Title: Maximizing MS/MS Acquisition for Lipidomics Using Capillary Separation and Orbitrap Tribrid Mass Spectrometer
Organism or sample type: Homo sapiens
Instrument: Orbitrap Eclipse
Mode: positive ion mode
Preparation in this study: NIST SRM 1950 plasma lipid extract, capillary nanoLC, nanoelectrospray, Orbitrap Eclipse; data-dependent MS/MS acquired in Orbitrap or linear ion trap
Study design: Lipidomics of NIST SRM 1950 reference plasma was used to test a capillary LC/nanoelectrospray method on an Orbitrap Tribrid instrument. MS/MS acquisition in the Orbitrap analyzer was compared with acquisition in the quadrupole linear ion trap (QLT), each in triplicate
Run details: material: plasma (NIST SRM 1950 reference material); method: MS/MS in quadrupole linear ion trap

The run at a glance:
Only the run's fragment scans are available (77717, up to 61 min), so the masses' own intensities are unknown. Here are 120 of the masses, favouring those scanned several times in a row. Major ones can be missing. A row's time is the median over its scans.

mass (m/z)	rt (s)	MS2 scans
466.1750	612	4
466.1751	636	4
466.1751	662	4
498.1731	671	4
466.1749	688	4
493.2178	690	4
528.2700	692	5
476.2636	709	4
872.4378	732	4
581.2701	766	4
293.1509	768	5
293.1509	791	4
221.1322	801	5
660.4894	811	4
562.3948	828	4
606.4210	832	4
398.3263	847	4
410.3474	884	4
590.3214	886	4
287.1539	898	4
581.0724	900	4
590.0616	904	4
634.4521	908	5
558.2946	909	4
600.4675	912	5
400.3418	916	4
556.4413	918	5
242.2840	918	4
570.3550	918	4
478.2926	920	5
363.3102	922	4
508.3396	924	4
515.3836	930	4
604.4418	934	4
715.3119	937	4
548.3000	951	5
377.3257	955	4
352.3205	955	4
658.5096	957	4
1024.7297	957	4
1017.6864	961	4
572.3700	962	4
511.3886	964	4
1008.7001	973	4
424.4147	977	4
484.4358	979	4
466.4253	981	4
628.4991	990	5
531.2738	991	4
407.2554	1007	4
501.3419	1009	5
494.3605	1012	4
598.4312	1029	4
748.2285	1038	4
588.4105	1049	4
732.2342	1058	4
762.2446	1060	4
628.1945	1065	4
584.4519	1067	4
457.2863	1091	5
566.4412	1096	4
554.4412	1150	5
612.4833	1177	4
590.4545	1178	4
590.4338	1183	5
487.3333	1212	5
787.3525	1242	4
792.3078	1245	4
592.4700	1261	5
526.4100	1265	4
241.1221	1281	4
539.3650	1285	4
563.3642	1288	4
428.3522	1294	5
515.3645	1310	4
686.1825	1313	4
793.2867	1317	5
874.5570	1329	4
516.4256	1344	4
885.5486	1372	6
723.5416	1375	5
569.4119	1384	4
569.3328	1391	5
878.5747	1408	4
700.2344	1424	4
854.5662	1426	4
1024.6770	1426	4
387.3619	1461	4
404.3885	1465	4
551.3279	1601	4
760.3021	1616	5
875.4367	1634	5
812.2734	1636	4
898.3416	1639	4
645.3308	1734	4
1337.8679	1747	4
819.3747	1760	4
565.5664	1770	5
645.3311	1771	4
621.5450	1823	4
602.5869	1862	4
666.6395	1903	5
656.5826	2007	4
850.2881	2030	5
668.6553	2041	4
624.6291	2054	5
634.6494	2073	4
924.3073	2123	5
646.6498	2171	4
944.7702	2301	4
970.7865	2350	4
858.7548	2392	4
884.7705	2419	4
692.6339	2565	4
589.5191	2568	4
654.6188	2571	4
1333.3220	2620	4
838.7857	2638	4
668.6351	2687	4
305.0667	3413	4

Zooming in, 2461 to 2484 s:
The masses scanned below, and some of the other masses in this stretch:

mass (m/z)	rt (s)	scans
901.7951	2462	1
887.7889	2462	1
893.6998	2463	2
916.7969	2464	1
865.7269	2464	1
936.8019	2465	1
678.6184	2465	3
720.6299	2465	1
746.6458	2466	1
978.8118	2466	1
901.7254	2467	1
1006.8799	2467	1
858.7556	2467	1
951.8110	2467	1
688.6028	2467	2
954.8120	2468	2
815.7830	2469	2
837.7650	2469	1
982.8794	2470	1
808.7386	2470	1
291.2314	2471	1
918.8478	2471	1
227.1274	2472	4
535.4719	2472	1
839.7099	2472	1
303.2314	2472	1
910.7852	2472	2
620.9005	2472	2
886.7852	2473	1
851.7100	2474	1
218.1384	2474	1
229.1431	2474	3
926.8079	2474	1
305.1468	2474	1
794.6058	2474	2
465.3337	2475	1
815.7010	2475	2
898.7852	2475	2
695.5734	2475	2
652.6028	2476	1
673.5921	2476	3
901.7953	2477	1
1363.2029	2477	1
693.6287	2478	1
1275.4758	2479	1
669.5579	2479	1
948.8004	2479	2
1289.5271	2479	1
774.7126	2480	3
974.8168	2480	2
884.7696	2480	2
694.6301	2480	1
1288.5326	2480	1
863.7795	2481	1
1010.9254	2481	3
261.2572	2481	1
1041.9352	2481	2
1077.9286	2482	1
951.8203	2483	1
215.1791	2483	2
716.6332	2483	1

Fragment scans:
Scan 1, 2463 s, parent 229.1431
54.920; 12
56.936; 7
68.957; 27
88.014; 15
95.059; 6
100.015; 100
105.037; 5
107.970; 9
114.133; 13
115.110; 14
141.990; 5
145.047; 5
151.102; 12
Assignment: Best ion formula, uncertain: C12H21O4+. Another ion of the same compound would help confirm this. (p = 0.68)

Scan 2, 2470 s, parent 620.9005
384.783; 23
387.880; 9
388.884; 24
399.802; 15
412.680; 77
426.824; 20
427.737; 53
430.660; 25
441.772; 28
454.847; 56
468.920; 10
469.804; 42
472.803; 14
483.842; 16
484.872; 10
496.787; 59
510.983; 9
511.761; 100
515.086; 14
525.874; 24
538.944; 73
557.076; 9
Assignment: Likely inorganic or metal-containing ion. (p = 0.65)

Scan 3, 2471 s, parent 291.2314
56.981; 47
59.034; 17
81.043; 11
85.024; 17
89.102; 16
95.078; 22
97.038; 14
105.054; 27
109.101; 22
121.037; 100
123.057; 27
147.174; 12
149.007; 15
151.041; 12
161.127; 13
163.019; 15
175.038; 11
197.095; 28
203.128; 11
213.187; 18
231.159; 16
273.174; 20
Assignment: Formula: undetermined. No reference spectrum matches.

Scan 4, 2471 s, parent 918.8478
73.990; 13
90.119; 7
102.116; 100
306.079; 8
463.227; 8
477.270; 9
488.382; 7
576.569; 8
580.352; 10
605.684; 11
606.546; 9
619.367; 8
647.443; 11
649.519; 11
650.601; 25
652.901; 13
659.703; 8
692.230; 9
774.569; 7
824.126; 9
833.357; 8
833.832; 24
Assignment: Best ion formula, uncertain: C58H112NO6+. Some main peaks are unassigned, so the spectrum may be mixed.

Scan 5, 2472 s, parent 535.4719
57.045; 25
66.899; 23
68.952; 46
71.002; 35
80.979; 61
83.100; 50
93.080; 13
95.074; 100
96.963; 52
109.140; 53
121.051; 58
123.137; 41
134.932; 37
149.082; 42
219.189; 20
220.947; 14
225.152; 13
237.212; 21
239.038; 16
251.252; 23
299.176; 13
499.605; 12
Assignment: Formula: undetermined. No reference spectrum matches.

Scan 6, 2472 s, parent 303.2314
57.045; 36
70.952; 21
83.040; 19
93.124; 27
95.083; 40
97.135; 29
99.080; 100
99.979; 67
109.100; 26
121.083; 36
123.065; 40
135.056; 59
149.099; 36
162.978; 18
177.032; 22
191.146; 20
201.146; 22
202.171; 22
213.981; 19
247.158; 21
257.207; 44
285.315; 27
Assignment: Best ion formula, uncertain: C20H31O2+. Some main peaks are unassigned, so the spectrum may be mixed.

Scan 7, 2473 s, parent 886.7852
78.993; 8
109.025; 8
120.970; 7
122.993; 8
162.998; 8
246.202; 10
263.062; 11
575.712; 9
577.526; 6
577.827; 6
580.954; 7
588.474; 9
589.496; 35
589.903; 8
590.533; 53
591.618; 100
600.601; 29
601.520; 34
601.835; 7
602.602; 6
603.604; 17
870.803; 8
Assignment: Ion formula C56H104NO6+; adduct and structure open.

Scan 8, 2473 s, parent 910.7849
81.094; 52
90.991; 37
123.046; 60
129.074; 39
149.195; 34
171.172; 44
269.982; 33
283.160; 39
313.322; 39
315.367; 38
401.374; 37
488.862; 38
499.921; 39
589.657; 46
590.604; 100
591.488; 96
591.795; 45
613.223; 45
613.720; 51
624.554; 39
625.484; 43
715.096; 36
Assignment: Best ion formula, uncertain: C58H104NO6+. Some main peaks are unassigned, so the spectrum may be mixed.

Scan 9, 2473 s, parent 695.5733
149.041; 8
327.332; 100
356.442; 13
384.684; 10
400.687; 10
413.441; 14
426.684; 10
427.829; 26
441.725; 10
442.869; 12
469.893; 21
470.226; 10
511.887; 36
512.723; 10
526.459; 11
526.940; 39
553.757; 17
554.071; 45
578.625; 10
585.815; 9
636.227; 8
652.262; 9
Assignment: Ion formula C47H76NaO2+; adduct and structure open. This scan alone may not settle the call.

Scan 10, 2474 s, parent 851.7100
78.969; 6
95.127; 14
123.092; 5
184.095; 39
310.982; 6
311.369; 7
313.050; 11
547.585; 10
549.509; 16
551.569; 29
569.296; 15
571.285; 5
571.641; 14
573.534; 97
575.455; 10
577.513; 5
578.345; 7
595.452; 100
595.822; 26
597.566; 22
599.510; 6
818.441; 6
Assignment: Best ion formula, uncertain: C53H96NaO6+. Another ion of the same compound would help confirm this.

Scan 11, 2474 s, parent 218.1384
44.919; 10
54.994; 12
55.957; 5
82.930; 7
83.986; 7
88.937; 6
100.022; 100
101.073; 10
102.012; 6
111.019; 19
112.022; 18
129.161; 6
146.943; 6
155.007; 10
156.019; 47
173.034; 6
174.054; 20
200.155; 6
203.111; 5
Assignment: Best ion formula, uncertain: C10H20NO4+. This scan alone may not settle the call. Some main peaks are unassigned, so the spectrum may be mixed.

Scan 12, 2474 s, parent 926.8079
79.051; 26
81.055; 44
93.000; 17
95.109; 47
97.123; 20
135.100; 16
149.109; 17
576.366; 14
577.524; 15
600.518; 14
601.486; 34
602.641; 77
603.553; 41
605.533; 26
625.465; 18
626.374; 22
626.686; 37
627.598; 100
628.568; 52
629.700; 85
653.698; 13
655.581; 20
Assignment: Best ion formula, uncertain: C59H106NO6+. The selected precursor is its M+2 isotope peak.

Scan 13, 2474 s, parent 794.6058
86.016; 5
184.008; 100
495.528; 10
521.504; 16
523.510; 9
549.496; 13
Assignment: Best ion formula, uncertain: C46H85NO7P+.

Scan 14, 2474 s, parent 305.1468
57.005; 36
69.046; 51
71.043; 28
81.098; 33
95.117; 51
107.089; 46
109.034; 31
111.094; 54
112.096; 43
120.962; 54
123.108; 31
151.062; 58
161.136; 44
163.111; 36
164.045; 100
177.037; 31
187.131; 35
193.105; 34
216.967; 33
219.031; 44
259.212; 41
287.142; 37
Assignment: Best ion formula, uncertain: C14H22N2NaO4+. Another ion of the same compound would help confirm this. Some main peaks are unassigned, so the spectrum may be mixed.

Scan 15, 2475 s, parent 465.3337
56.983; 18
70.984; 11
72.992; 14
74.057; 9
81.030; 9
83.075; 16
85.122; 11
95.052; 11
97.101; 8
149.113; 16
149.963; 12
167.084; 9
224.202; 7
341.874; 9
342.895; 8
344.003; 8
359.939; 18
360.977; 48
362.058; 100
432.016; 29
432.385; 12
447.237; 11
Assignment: Formula: undetermined. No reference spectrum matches.

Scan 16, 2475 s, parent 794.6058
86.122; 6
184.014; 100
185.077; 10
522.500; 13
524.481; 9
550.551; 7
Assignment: Tentatively the lipid PC O-38:5 (C46H84NO7P, [M+H]+). (p = 0.57).
Assigned peaks:
  522.500 C37H64N+
  524.481 C36H62NO+

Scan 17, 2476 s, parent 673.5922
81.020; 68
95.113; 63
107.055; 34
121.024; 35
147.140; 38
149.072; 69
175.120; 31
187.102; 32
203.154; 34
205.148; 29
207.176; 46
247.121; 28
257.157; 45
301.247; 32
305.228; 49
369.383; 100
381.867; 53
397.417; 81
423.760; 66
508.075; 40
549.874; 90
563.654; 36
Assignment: Ion formula C47H77O2+; adduct and structure open. This scan alone may not settle the call. Some main peaks are unassigned, so the spectrum may be mixed.

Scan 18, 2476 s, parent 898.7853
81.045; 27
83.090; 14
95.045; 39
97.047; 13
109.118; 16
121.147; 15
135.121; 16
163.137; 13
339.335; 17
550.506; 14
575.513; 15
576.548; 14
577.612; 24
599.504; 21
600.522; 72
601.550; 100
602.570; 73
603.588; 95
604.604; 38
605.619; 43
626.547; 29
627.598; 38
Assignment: Best ion formula, uncertain: C57H104NO6+.

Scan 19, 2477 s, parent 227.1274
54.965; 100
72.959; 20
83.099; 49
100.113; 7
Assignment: Best ion formula, uncertain: C12H19O4+. This scan alone may not settle the call. Some main peaks are unassigned, so the spectrum may be mixed.

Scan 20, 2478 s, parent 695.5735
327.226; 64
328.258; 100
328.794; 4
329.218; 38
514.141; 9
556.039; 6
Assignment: Ion formula C47H76NaO2+; adduct and structure open. This scan alone may not settle the call. Some main peaks are unassigned, so the spectrum may be mixed.

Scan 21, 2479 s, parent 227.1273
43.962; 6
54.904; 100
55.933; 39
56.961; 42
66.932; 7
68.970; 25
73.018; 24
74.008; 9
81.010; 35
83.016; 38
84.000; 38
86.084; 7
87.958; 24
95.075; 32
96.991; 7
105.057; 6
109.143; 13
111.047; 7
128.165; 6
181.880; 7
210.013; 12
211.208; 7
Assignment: Best ion formula, uncertain: C12H19O4+. This scan alone may not settle the call. Some main peaks are unassigned, so the spectrum may be mixed.

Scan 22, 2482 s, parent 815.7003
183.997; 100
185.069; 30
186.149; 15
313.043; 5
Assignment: Best ion formula, uncertain: C47H96N2O6P+. Some main peaks are unassigned, so the spectrum may be mixed.

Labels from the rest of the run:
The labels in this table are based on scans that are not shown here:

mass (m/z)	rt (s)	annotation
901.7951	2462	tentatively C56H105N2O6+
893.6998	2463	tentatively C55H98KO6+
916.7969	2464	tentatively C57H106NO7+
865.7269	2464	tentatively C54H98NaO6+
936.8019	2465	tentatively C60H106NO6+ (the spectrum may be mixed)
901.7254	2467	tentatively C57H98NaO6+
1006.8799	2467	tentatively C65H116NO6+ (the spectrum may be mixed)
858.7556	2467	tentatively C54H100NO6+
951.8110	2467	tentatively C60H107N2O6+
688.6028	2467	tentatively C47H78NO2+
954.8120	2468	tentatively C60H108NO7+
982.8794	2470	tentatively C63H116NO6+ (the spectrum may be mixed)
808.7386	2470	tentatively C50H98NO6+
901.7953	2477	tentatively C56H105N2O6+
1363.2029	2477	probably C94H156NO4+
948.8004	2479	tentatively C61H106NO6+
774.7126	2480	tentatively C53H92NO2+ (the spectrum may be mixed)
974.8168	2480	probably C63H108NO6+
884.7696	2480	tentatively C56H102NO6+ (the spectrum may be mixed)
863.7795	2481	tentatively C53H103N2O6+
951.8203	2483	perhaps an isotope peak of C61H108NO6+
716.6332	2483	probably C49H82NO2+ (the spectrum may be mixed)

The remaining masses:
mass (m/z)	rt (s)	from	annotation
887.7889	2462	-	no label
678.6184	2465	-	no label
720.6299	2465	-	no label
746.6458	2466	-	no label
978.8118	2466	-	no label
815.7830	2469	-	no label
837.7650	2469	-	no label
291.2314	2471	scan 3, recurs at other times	no label (perhaps background, or a peak's tail)
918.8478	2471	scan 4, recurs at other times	tentatively C58H112NO6+ (the spectrum may be mixed) (perhaps background, or a peak's tail)
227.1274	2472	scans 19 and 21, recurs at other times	tentatively C12H19O4+ (the spectrum may be mixed) (perhaps background, or a peak's tail)
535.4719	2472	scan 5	no label
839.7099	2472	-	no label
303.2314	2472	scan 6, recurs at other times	tentatively C20H31O2+ (the spectrum may be mixed) (perhaps background, or a peak's tail)
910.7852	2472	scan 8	tentatively C58H104NO6+ (the spectrum may be mixed)
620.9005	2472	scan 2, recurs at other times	probably an inorganic or metal-containing ion (perhaps background, or a peak's tail)
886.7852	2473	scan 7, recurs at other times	probably C56H104NO6+ (perhaps background, or a peak's tail)
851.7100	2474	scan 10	tentatively C53H96NaO6+
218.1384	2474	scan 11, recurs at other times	tentatively C10H20NO4+ (the spectrum may be mixed) (perhaps background, or a peak's tail)
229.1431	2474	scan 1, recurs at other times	tentatively C12H21O4+ (perhaps background, or a peak's tail)
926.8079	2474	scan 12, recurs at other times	perhaps an isotope peak of C59H106NO6+ (perhaps background, or a peak's tail)
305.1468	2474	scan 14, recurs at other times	tentatively C14H22N2NaO4+ (the spectrum may be mixed) (perhaps background, or a peak's tail)
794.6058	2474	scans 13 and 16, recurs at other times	tentatively PC O-38:5, C46H84NO7P [M+H]+ (perhaps background, or a peak's tail)
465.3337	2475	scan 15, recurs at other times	no label (perhaps background, or a peak's tail)
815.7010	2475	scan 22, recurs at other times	tentatively C47H96N2O6P+ (the spectrum may be mixed) (perhaps background, or a peak's tail)
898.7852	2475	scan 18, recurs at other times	tentatively C57H104NO6+ (perhaps background, or a peak's tail)
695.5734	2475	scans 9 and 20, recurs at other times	probably C47H76NaO2+ (perhaps background, or a peak's tail)
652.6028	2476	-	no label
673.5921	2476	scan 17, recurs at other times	probably C47H77O2+ (the spectrum may be mixed) (perhaps background, or a peak's tail)
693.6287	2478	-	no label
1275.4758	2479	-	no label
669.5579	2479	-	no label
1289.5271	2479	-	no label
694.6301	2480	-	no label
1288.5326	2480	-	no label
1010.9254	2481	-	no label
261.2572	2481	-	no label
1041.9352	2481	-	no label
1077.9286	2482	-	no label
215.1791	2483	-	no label